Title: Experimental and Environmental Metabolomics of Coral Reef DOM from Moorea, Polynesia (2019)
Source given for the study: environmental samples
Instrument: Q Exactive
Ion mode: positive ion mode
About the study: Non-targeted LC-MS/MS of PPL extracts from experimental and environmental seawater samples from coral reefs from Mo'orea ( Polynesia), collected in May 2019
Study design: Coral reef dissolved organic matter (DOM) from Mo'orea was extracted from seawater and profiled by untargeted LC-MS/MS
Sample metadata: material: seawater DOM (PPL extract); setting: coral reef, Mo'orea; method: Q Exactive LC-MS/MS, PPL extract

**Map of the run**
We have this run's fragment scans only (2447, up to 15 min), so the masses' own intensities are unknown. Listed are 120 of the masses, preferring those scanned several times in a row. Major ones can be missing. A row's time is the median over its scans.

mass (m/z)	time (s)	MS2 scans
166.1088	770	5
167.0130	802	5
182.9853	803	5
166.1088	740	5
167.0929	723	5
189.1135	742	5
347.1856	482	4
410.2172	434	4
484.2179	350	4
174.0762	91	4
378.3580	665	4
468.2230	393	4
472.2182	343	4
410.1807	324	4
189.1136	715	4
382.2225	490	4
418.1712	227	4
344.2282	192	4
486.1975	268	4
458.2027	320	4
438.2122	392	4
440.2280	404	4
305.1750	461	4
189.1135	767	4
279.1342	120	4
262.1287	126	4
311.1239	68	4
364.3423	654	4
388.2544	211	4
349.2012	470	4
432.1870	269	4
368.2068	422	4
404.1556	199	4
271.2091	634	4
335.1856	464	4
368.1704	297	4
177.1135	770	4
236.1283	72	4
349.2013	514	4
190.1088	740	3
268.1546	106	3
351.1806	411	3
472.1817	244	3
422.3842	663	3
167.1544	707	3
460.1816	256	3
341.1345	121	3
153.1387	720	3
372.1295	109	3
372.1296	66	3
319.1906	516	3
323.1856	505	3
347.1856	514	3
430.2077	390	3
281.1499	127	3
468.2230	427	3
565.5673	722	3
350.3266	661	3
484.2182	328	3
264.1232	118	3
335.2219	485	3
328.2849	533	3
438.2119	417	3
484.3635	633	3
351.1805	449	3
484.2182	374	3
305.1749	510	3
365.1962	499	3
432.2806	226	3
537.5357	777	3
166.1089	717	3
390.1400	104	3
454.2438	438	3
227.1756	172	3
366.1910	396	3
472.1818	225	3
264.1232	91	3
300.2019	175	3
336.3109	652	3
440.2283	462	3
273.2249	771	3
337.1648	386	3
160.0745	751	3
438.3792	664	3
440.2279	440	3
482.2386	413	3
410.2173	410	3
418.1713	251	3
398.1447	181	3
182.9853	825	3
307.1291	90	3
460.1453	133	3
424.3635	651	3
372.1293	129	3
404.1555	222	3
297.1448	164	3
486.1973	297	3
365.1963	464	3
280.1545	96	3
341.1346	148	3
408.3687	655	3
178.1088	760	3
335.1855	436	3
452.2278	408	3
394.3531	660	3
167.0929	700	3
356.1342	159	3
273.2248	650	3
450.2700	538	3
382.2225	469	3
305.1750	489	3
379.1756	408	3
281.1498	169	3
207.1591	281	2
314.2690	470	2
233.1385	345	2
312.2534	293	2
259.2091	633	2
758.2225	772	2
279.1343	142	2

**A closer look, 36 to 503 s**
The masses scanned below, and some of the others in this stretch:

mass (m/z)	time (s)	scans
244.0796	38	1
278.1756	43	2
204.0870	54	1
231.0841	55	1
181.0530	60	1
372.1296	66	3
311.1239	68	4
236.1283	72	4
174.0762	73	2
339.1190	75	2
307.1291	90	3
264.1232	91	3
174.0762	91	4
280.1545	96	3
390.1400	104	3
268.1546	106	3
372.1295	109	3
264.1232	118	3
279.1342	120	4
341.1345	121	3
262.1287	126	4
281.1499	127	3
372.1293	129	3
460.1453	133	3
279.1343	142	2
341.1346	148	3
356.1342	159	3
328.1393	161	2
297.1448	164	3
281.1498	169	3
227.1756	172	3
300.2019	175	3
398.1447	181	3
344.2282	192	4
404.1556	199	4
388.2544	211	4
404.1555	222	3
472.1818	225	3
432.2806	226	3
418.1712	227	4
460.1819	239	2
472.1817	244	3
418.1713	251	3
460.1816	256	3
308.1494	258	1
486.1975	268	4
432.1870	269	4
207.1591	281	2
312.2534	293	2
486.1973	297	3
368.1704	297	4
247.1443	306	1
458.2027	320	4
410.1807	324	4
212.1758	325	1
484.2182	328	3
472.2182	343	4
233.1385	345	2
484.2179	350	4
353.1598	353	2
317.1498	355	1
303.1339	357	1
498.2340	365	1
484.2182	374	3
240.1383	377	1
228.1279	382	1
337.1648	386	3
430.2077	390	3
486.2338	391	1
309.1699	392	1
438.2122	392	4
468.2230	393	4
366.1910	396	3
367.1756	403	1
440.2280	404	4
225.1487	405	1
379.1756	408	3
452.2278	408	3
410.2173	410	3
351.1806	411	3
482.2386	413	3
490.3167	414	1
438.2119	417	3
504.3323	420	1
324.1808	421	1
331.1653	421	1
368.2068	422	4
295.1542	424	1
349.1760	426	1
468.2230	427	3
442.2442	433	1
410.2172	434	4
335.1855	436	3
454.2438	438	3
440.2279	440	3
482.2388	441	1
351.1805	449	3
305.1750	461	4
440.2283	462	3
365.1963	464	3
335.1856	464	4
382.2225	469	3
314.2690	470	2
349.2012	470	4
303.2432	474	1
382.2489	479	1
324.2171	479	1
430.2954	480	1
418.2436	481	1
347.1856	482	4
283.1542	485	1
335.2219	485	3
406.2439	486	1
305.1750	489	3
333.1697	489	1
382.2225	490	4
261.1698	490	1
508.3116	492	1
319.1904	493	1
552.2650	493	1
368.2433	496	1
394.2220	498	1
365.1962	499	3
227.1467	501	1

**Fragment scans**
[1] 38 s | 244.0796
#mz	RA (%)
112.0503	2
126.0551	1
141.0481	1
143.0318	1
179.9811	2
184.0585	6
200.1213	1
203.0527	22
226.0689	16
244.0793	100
C8H15NNaO6+; most likely C8H15NO6 as [M+Na]+. No structure assigned.
Chance of each structure for C8H15NO6 [M+Na]+:
N#CCC(O)C(O)C(O)C(O)C(O)CO (in silico): 0.15
N-Acetyl-D-Mannosamine, CC(=O)NC(C=O)C(O)C(O)C(O)CO: 0.13
N-acetylglucosamine, CC(=O)NC1C(O)OC(CO)C(O)C1O: 0.06
not listed: 0.66
Peak formulas, by exact mass:
126.0551: C6H8NO2+
143.0318: C4H8NaO4+
184.0585: C6H11NNaO4+ loss of C2H4O2
203.0527: C6H12NaO6+ loss of C2H3N
226.0689: C8H13NNaO5+ loss of H2O
244.0793: precursor

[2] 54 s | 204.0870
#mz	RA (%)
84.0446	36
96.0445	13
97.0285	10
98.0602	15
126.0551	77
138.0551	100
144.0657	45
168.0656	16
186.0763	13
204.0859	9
Level 2: N-acetylglucosamine | C8H15NO6 | [M+H-H2O]+ | CC(O)=NC1C(O)OC(CO)C(O)C1O The isomer N-Acetyl-D-Mannosamine (CC(=O)NC(C=O)C(O)C(O)C(O)CO) fits about as well.
Peak formulas, by exact mass:
84.0446: C4H6NO+
96.0445: C5H6NO+
97.0285: C5H5O2+
98.0602: C5H8NO+
126.0551: C6H8NO2+ loss of C2H6O3
138.0551: C7H8NO2+
144.0657: C6H10NO3+ loss of C2H4O2
168.0656: C8H10NO3+ loss of 2 H2O
186.0763: C8H12NO4+ loss of H2O
204.0859: precursor

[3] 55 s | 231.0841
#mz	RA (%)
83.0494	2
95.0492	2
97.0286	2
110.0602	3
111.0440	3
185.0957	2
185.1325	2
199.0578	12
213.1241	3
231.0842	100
C8H16NaO6+; most likely C8H16O6 as [M+Na]+. No structure assigned.
Peak formulas, by exact mass:
83.0494: C5H7O+
95.0492: C6H7O+
97.0286: C5H5O2+
111.0440: C6H7O2+
199.0578: C7H12NaO5+ loss of CH4O
231.0842: precursor

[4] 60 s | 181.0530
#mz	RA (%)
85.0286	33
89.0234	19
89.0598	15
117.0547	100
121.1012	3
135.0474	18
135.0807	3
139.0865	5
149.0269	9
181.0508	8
Composition C6H13O4S+; not identified further.
Peak formulas, by exact mass:
85.0286: C4H5O2+
89.0234: C3H5O3+ loss of C3H8OS
89.0598: C4H9O2+ loss of C2H4O2S
117.0547: C5H9O3+ loss of CH4OS
135.0474: C5H11O2S+ loss of CH2O2
149.0269: C5H9O3S+ loss of CH4O

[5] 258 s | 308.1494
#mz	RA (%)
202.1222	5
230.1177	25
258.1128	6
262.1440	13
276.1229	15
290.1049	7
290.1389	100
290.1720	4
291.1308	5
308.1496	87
C16H22NO5+; most likely C16H21NO5 as [M+H]+. No structure assigned.
Peak formulas, by exact mass:
202.1222: C13H16NO+
230.1177: C14H16NO2+ loss of C2H6O3
258.1128: C15H16NO3+
262.1440: C15H20NO3+ loss of CH2O2
276.1229: C15H18NO4+ loss of CH4O
290.1389: C16H20NO4+ loss of H2O
308.1496: precursor

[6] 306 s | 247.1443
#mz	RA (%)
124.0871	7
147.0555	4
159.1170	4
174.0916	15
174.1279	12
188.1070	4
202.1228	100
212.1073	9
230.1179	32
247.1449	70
Composition C14H19N2O2+; not identified further.
Peak formulas, by exact mass:
147.0555: C8H7N2O+
159.1170: C12H15+ loss of C2H4N2O2
174.0916: C11H12NO+ loss of C3H7NO
174.1279: C12H16N+ loss of C2H3NO2
188.1070: C12H14NO+ loss of C2H5NO
202.1228: C13H16NO+ loss of CH3NO
212.1073: C14H14NO+ loss of H2O + NH3
230.1179: C14H16NO2+ loss of NH3
247.1449: precursor

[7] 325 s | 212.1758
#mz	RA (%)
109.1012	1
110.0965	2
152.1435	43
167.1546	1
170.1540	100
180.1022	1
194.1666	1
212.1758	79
C11H22N3O+; most likely C11H21N3O as [M+H]+. No structure assigned.
Peak formulas, by exact mass:
152.1435: C10H18N+ loss of CH4N2O
170.1540: C10H20NO+ loss of CH2N2
212.1758: precursor

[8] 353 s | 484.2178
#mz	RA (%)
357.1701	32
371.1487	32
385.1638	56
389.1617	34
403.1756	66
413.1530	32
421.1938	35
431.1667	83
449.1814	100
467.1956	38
Composition C23H34NO10+; not identified further.
Peak formulas, by exact mass:
357.1701: C21H25O5+
371.1487: C21H23O6+
403.1756: C22H27O7+
421.1938: C18H31NO10+•
449.1814: C23H29O9+ loss of H2O + NH3

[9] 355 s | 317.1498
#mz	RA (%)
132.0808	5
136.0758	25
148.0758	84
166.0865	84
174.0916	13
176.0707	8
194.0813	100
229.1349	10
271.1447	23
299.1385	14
C17H21N2O4+; most likely C17H20N2O4 as [M+H]+. No structure assigned.
Chance of each structure for C17H20N2O4 [M+H]+:
Cc1c(C=O)[nH]c(Cc2[nH]c(C=O)c(C)c2CCC(=O)O)c1C (in silico): 0.13
Cc1c(C=O)[nH]c(Cc2[nH]c(C=O)c(CCC(=O)O)c2C)c1C (in silico): 0.03
not listed: 0.84
Peak formulas, by exact mass:
132.0808: C9H10N+
136.0758: C8H10NO+
148.0758: C9H10NO+
166.0865: C9H12NO2+
174.0916: C11H12NO+
176.0707: C10H10NO2+
194.0813: C10H12NO3+
271.1447: C16H19N2O2+ loss of CH2O2
299.1385: C17H19N2O3+ loss of H2O

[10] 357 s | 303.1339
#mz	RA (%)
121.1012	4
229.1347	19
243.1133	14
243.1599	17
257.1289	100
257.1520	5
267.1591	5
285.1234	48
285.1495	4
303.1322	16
C16H19N2O4+; most likely C16H18N2O4 as [M+H]+. No structure assigned.
Peak formulas, by exact mass:
229.1347: C14H17N2O+ loss of C2H2O3
243.1133: C14H15N2O2+ loss of C2H4O2
257.1289: C15H17N2O2+ loss of CH2O2
285.1234: C16H17N2O3+ loss of H2O
303.1322: precursor

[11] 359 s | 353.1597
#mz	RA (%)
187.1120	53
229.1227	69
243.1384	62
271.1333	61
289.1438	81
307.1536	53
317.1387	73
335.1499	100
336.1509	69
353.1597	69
Composition C18H25O7+; not identified further.
Peak formulas, by exact mass:
187.1120: C13H15O+
229.1227: C15H17O2+
243.1384: C16H19O2+
271.1333: C17H19O3+
289.1438: C17H21O4+ loss of CH2O2 + H2O
307.1536: C17H23O5+ loss of CH2O2
317.1387: C18H21O5+ loss of 2 H2O
335.1499: C18H23O6+ loss of H2O
353.1597: precursor

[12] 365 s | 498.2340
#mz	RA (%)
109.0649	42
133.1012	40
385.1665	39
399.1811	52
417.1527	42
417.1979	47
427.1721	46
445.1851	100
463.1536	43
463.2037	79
C24H36NO10+; most likely C24H32O10 as [M+NH4]+. No structure assigned.
Peak formulas, by exact mass:
109.0649: C7H9O+
133.1012: C10H13+
399.1811: C23H27O6+
445.1851: C24H29O8+ loss of 2 H2O + NH3

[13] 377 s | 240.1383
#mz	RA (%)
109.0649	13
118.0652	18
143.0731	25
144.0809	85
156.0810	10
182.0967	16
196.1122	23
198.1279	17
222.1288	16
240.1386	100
C16H18NO+; most likely C16H17NO as [M+H]+. No structure assigned.
Chance of each structure for C16H17NO [M+H]+:
3-methyl-10-pyridin-3-yldeca-3,5,7,9-tetraen-2-one, CC(=O)C(C)=CC=CC=CC=Cc1cccnc1: 0.37
not listed: 0.63
Peak formulas, by exact mass:
109.0649: C7H9O+
118.0652: C8H8N+
143.0731: C10H9N+•
144.0809: C10H10N+ loss of C6H8O
156.0810: C11H10N+ loss of C5H8O
182.0967: C13H12N+ loss of C3H6O
196.1122: C14H14N+ loss of C2H4O
198.1279: C14H16N+ loss of C2H2O
222.1288: C16H16N+ loss of H2O
240.1386: precursor

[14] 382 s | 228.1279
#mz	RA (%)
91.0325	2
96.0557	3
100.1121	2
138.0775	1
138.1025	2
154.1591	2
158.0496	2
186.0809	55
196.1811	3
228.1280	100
Putatively Ametryn (C9H17N5S, [M+H]+): CCNc1nc(NC(C)C)nc(SC)n1.
Peak formulas, by exact mass:
91.0325: C2H7N2S+
96.0557: C4H6N3+
138.0775: C5H8N5+ loss of C4H10S
138.1025: C7H12N3+ loss of C2H6N2S
186.0809: C6H12N5S+ loss of C3H6
228.1280: precursor

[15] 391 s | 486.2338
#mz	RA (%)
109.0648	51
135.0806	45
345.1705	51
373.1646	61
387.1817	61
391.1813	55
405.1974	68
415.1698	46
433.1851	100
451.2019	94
C23H36NO10+; most likely C23H32O10 as [M+NH4]+. No structure assigned.
Peak formulas, by exact mass:
109.0648: C7H9O+
135.0806: C9H11O+
345.1705: C20H25O5+
373.1646: C21H25O6+
387.1817: C22H27O6+
433.1851: C23H29O8+ loss of 2 H2O + NH3

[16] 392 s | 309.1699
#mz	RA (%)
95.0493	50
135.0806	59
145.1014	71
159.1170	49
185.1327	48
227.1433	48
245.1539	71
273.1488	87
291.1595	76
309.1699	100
Level 3: related to the [M+H]+ ion of Artemisitene, C=C1C(=O)OC2OC3(C)CCC4C(C)CCC1C24OO3, with +C2H4 (+28.0313 Da). Likely C17H24O5, observed as [M+H]+. Treat the relationship as a lead only.
Peak formulas, by exact mass:
95.0493: C6H7O+
135.0806: C9H11O+
145.1014: C11H13+
159.1170: C12H15+
185.1327: C14H17+
227.1433: C16H19O+
245.1539: C16H21O2+ loss of CH2O2 + H2O
273.1488: C17H21O3+ loss of 2 H2O
291.1595: C17H23O4+ loss of H2O
309.1699: precursor

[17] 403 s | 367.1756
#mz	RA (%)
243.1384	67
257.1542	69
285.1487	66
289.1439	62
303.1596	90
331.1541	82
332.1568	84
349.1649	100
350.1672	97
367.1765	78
C19H27O7+; most likely C19H26O7 as [M+H]+. No structure assigned.
Peak formulas, by exact mass:
243.1384: C16H19O2+
257.1542: C17H21O2+
285.1487: C18H21O3+
289.1439: C17H21O4+ loss of C2H6O3
303.1596: C18H23O4+ loss of CH2O2 + H2O
331.1541: C19H23O5+ loss of 2 H2O
349.1649: C19H25O6+ loss of H2O
367.1765: precursor

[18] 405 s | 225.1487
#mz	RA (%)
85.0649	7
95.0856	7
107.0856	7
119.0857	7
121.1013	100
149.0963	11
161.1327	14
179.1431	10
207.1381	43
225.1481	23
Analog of 2-Methyl-3-methoxy-4-phenylbutyric acid (COC(Cc1ccccc1)C(C)C(=O)O); mass difference +16.0313, +CH4. So [M+H]+ of C13H20O3. The link is tentative.
Peak formulas, by exact mass:
85.0649: C5H9O+
95.0856: C7H11+
107.0856: C8H11+
119.0857: C9H11+
121.1013: C9H13+
149.0963: C10H13O+ loss of C3H8O2
161.1327: C12H17+ loss of CH2O2 + H2O
179.1431: C12H19O+ loss of CH2O2
207.1381: C13H19O2+ loss of H2O
225.1481: precursor

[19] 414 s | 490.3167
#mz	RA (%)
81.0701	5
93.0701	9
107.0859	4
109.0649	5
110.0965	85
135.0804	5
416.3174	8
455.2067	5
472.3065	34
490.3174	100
Composition C28H44NO6+; not identified further.
Peak formulas, by exact mass:
81.0701: C6H9+
93.0701: C7H9+
107.0859: C8H11+
109.0649: C7H9O+
110.0965: C7H12N+
135.0804: C9H11O+
416.3174: C26H42NO3+ loss of C2H2O3
472.3065: C28H42NO5+ loss of H2O
490.3174: precursor

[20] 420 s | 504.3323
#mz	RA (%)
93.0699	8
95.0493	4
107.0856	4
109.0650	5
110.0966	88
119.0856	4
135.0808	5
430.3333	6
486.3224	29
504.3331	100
Composition C29H46NO6+; not identified further.
Peak formulas, by exact mass:
93.0699: C7H9+
95.0493: C6H7O+
107.0856: C8H11+
109.0650: C7H9O+
110.0966: C7H12N+
119.0856: C9H11+
135.0808: C9H11O+
430.3333: C27H44NO3+ loss of C2H2O3
486.3224: C29H44NO5+ loss of H2O
504.3331: precursor

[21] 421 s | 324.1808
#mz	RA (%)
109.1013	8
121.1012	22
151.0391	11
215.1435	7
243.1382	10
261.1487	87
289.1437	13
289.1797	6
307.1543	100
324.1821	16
C17H26NO5+; most likely C17H22O5 as [M+NH4]+. No structure assigned.
Peak formulas, by exact mass:
109.1013: C8H13+
121.1012: C9H13+
151.0391: C8H7O3+
215.1435: C15H19O+
243.1382: C16H19O2+
261.1487: C16H21O3+ loss of CH5NO2
289.1437: C17H21O4+ loss of H2O + NH3
307.1543: C17H23O5+ loss of NH3
324.1821: precursor

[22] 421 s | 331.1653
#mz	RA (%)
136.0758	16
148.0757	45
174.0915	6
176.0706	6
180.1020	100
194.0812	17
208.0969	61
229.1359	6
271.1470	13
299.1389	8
Composition C18H23N2O4+; not identified further.
Peak formulas, by exact mass:
136.0758: C8H10NO+
148.0757: C9H10NO+
174.0915: C11H12NO+
176.0706: C10H10NO2+
180.1020: C10H14NO2+
194.0812: C10H12NO3+
208.0969: C11H14NO3+
299.1389: C17H19N2O3+ loss of CH4O

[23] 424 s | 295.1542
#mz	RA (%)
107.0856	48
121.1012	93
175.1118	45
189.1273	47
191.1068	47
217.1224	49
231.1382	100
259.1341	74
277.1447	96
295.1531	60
C16H23O5+; most likely C16H22O5 as [M+H]+. No structure assigned.
Peak formulas, by exact mass:
107.0856: C8H11+
121.1012: C9H13+
175.1118: C12H15O+
189.1273: C13H17O+
191.1068: C12H15O2+
217.1224: C14H17O2+ loss of C2H6O3
231.1382: C15H19O2+ loss of CH2O2 + H2O
259.1341: C16H19O3+ loss of 2 H2O
277.1447: C16H21O4+ loss of H2O
295.1531: precursor

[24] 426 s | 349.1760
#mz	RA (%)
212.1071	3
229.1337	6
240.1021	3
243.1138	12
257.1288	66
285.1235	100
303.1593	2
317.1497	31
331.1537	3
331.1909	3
C18H25N2O5+; most likely C18H24N2O5 as [M+H]+. No structure assigned.
Peak formulas, by exact mass:
229.1337: C14H17N2O+
243.1138: C14H15N2O2+
257.1288: C15H17N2O2+ loss of C3H8O3
285.1235: C16H17N2O3+
317.1497: C17H21N2O4+ loss of CH4O

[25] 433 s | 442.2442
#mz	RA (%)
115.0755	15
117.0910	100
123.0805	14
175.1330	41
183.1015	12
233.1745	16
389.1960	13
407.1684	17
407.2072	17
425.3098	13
C22H36NO8+; most likely C22H32O8 as [M+NH4]+. No structure assigned.
Peak formulas, by exact mass:
115.0755: C6H11O2+
117.0910: C6H13O2+
123.0805: C8H11O+
175.1330: C9H19O3+
183.1015: C10H15O3+
233.1745: C12H25O4+
389.1960: C22H29O6+ loss of 2 H2O + NH3
407.2072: C22H31O7+ loss of H2O + NH3

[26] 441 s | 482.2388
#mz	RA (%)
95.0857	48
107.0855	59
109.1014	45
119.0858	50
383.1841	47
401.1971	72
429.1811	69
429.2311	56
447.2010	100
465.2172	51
Composition C24H36NO9+; not identified further.
Peak formulas, by exact mass:
95.0857: C7H11+
107.0855: C8H11+
109.1014: C8H13+
119.0858: C9H11+
401.1971: C23H29O6+
447.2010: C24H31O8+ loss of H2O + NH3

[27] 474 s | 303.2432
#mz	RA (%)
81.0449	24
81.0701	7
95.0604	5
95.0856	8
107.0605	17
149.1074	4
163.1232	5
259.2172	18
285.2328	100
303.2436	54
Best ion formula, uncertain: C19H31N2O+.
Peak formulas, by exact mass:
81.0449: C4H5N2+
81.0701: C6H9+
95.0604: C5H7N2+
95.0856: C7H11+
107.0605: C6H7N2+
149.1074: C9H13N2+
163.1232: C10H15N2+
259.2172: C17H27N2+ loss of C2H4O
285.2328: C19H29N2+ loss of H2O
303.2436: precursor

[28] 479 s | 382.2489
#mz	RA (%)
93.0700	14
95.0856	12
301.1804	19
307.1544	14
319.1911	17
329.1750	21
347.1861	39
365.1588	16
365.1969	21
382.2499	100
Low-mass fragments fit 95.0856 C7H11+, 93.0700 C7H9+.

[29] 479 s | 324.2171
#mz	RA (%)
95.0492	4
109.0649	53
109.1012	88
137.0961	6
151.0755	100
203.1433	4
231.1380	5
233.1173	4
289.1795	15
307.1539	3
Composition C18H30NO4+; not identified further.
Peak formulas, by exact mass:
109.0649: C7H9O+
109.1012: C8H13+
137.0961: C9H13O+
151.0755: C9H11O2+
231.1380: C15H19O2+
289.1795: C18H25O3+ loss of H2O + NH3

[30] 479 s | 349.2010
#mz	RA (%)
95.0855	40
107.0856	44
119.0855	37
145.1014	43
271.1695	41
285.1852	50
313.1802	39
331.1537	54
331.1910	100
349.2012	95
C20H29O5+; most likely C20H28O5 as [M+H]+. No structure assigned.
Peak formulas, by exact mass:
95.0855: C7H11+
107.0856: C8H11+
119.0855: C9H11+
145.1014: C11H13+
271.1695: C18H23O2+ loss of C2H6O3
285.1852: C19H25O2+ loss of CH2O2 + H2O
313.1802: C20H25O3+ loss of 2 H2O
331.1910: C20H27O4+ loss of H2O
349.2012: precursor

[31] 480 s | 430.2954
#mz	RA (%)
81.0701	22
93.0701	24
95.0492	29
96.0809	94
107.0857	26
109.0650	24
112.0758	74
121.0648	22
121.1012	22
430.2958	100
Composition C26H40NO4+; not identified further.
Peak formulas, by exact mass:
81.0701: C6H9+
93.0701: C7H9+
95.0492: C6H7O+
96.0809: C6H10N+
107.0857: C8H11+
109.0650: C7H9O+
112.0758: C6H10NO+
121.0648: C8H9O+
121.1012: C9H13+
430.2958: precursor

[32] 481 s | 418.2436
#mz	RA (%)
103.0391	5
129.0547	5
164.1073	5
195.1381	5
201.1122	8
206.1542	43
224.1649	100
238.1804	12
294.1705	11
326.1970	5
Best ion formula, uncertain: C20H36NO8+.
Peak formulas, by exact mass:
103.0391: C4H7O3+
129.0547: C6H9O3+
164.1073: C10H14NO+
195.1381: C12H19O2+
201.1122: C10H17O4+
206.1542: C13H20NO+
224.1649: C13H22NO2+
238.1804: C14H24NO2+
326.1970: C17H28NO5+ loss of C3H8O3

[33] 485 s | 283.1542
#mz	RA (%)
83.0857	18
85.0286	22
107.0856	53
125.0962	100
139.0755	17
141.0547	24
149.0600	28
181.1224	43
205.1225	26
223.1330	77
C15H23O5+; most likely C15H22O5 as [M+H]+. No structure assigned.
Peak formulas, by exact mass:
83.0857: C6H11+
85.0286: C4H5O2+
107.0856: C8H11+
125.0962: C8H13O+
139.0755: C8H11O2+
141.0547: C7H9O3+
149.0600: C9H9O2+
181.1224: C11H17O2+
205.1225: C13H17O2+ loss of C2H6O3
223.1330: C13H19O3+ loss of C2H4O2

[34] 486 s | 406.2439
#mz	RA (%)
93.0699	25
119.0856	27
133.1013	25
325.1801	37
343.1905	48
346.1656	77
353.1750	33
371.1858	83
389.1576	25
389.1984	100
Composition C19H36NO8+; not identified further. A better scan would help confirm this.

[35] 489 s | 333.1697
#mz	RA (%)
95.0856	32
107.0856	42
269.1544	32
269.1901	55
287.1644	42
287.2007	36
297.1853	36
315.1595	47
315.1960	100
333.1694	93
Best ion formula, uncertain: C19H25O5+.
Peak formulas, by exact mass:
95.0856: C7H11+
107.0856: C8H11+
269.1544: C18H21O2+ loss of CH2O2 + H2O
287.1644: C18H23O3+ loss of CH2O2
315.1595: C19H23O4+ loss of H2O
333.1694: precursor

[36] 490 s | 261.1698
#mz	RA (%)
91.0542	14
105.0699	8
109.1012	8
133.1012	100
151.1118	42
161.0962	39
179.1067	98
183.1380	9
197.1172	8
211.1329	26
C13H25O5+; most likely C13H24O5 as [M+H]+. No structure assigned.
Peak formulas, by exact mass:
91.0542: C7H7+
105.0699: C8H9+
109.1012: C8H13+
133.1012: C10H13+
151.1118: C10H15O+
161.0962: C11H13O+
179.1067: C11H15O2+
183.1380: C11H19O2+ loss of C2H6O3
197.1172: C11H17O3+
211.1329: C12H19O3+

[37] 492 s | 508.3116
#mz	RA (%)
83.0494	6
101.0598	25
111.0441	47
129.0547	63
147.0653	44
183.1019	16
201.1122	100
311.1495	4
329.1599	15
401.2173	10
[M+NH4]+ of C24H42O10, probably O=C(CCCCC(=O)OCCCCOC(=O)CCCCC(=O)OCCCCO)OCCCCO.
Chance of each structure for C24H42O10 [M+NH4]+:
O=C(CCCCC(=O)OCCCCOC(=O)CCCCC(=O)OCCCCO)OCCCCO: 0.78
not listed: 0.22
Peak formulas, by exact mass:
83.0494: C5H7O+
101.0598: C5H9O2+
111.0441: C6H7O2+
129.0547: C6H9O3+
147.0653: C6H11O4+
183.1019: C10H15O3+
201.1122: C10H17O4+

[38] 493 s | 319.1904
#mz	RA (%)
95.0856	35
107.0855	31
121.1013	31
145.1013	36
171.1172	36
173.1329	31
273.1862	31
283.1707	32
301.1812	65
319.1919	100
Composition C19H27O4+; not identified further.
Peak formulas, by exact mass:
95.0856: C7H11+
107.0855: C8H11+
121.1013: C9H13+
145.1013: C11H13+
171.1172: C13H15+
173.1329: C13H17+
319.1919: precursor

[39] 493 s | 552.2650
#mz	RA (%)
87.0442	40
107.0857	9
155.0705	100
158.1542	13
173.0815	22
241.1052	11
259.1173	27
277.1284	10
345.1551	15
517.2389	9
C24H42NO13+; most likely C24H38O13 as [M+NH4]+. No structure assigned. Class: Carboxylic acids and derivatives.
Chance of each structure for C24H38O13 [M+NH4]+:
CC(O)CC(=O)OC(C)CC(=O)OC(C)CC(=O)OC(C)CC(=O)OC(C)CC(=O)OC(C)CC(=O)O: 0.50
not listed: 0.50
Peak formulas, by exact mass:
87.0442: C4H7O2+
107.0857: C8H11+
155.0705: C8H11O3+
158.1542: C9H20NO+
173.0815: C8H13O4+
259.1173: C12H19O6+
277.1284: C12H21O7+
345.1551: C16H25O8+

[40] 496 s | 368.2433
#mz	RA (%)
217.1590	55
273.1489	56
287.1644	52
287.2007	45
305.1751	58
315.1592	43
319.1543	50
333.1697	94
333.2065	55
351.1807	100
C20H34NO5+; most likely C20H30O5 as [M+NH4]+. No structure assigned.
Peak formulas, by exact mass:
217.1590: C15H21O+
273.1489: C17H21O3+
287.1644: C18H23O3+
287.2007: C19H27O2+
305.1751: C18H25O4+
333.2065: C20H29O4+ loss of H2O + NH3

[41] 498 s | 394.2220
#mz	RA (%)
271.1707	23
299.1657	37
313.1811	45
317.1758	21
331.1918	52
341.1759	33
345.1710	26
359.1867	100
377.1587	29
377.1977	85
C21H32NO6+; most likely C21H28O6 as [M+NH4]+. No structure assigned.
Peak formulas, by exact mass:
313.1811: C20H25O3+
317.1758: C19H25O4+ loss of C2H7NO2
341.1759: C21H25O4+ loss of 2 H2O + NH3
345.1710: C20H25O5+
359.1867: C21H27O5+ loss of H2O + NH3

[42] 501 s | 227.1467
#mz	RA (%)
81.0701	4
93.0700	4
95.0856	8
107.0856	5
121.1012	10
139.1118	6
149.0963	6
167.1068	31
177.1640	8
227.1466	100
C13H23OS+; most likely C13H22OS as [M+H]+. No structure assigned. A better scan would help confirm this.
Peak formulas, by exact mass:
81.0701: C6H9+
93.0700: C7H9+
95.0856: C7H11+
107.0856: C8H11+
121.1012: C9H13+
139.1118: C9H15O+ loss of C4H8S
149.0963: C10H13O+
177.1640: C13H21+ loss of H2OS
227.1466: precursor

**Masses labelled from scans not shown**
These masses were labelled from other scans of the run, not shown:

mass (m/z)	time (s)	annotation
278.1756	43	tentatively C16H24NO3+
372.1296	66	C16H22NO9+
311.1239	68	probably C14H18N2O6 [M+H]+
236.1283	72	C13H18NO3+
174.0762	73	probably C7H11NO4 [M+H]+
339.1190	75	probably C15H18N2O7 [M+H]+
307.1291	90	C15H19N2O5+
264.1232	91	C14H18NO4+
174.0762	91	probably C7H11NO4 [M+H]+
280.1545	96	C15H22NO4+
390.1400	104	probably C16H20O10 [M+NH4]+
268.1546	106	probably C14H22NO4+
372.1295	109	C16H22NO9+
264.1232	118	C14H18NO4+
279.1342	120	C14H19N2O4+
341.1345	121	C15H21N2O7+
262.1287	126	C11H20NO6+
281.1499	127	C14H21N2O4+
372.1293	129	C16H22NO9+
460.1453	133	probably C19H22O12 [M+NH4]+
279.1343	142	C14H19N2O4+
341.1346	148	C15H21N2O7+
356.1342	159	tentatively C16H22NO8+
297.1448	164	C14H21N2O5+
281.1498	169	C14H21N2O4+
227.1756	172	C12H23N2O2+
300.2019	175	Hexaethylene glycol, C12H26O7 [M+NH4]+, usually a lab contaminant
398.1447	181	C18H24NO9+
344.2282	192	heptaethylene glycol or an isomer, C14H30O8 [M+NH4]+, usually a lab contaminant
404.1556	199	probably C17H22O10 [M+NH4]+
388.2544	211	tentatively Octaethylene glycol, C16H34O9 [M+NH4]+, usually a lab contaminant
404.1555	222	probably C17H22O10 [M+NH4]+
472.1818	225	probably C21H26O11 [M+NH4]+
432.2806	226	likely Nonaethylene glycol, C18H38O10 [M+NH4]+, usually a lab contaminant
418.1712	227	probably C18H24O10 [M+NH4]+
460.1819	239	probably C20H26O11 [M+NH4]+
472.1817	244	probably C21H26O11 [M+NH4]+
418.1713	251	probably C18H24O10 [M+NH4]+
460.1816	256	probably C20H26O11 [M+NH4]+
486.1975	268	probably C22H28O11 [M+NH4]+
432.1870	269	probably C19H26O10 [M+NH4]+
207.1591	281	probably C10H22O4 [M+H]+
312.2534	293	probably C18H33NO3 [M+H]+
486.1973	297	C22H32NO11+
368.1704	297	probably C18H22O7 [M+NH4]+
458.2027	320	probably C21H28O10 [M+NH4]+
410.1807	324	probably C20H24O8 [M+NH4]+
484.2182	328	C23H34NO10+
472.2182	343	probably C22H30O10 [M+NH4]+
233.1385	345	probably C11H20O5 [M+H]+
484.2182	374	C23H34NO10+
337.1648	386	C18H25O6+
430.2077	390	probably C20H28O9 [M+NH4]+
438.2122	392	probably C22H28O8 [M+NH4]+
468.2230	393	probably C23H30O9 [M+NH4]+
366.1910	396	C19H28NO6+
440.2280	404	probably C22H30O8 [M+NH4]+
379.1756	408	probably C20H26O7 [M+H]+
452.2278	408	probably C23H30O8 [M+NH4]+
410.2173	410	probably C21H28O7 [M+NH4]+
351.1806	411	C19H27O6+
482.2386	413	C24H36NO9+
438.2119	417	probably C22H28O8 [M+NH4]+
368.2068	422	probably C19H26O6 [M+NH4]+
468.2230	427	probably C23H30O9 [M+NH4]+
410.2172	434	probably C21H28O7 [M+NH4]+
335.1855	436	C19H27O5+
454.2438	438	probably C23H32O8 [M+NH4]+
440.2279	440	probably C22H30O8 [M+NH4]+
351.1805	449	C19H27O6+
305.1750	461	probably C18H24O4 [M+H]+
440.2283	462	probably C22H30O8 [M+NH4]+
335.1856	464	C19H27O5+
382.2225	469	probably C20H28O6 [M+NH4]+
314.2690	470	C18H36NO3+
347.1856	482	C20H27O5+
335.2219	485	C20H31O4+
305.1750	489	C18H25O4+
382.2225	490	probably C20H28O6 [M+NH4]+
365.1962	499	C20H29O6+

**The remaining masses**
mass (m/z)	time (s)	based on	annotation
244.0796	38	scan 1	probably C8H15NO6 [M+Na]+
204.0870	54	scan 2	putatively N-acetylglucosamine or an isomer, C8H15NO6 [M+H-H2O]+
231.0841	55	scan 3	probably C8H16O6 [M+Na]+
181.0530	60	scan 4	C6H13O4S+
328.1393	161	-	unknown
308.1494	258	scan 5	probably C16H21NO5 [M+H]+
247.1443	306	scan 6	C14H19N2O2+
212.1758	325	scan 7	probably C11H21N3O [M+H]+
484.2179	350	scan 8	C23H34NO10+
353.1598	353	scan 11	C18H25O7+
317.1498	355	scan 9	probably C17H20N2O4 [M+H]+
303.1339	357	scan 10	probably C16H18N2O4 [M+H]+
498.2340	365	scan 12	probably C24H32O10 [M+NH4]+
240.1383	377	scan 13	probably C16H17NO [M+H]+
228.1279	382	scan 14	putatively Ametryn, C9H17N5S [M+H]+
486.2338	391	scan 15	probably C23H32O10 [M+NH4]+
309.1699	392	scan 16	probably C17H24O5 [M+H]+
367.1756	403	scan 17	probably C19H26O7 [M+H]+
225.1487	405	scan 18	probably C13H20O3 [M+H]+
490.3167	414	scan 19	C28H44NO6+
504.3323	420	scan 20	C29H46NO6+
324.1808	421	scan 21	probably C17H22O5 [M+NH4]+
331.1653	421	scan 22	C18H23N2O4+
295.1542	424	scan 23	probably C16H22O5 [M+H]+
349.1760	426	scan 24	probably C18H24N2O5 [M+H]+
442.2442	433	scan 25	probably C22H32O8 [M+NH4]+
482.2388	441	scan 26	C24H36NO9+
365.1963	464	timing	probably [M+H]+ of the molecule that gives 382.2225 (C20H28O6)
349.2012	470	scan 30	probably C20H28O5 [M+H]+
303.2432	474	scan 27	tentatively C19H31N2O+
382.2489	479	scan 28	unknown
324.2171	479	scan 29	C18H30NO4+
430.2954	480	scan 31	C26H40NO4+
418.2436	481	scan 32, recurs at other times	tentatively C20H36NO8+ (perhaps background, or a peak's tail)
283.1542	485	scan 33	probably C15H22O5 [M+H]+
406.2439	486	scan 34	probably C19H36NO8+
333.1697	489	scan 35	tentatively C19H25O5+
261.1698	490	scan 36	probably C13H24O5 [M+H]+
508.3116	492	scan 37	likely O=C(CCCCC(=O)OCCCCOC(=O)CCCCC(=O)OCCCCO)OCCCCO, C24H42O10 [M+NH4]+, usually a lab contaminant
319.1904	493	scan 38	C19H27O4+
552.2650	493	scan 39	probably C24H38O13 [M+NH4]+
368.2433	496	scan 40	probably C20H30O5 [M+NH4]+
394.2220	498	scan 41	probably C21H28O6 [M+NH4]+
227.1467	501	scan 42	probably C13H22OS [M+H]+

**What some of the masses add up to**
- At 469 s, 2 masses probably come from one molecule, C20H28O6: 382.2225 [M+NH4]+ and 365.1963 [M+H]+.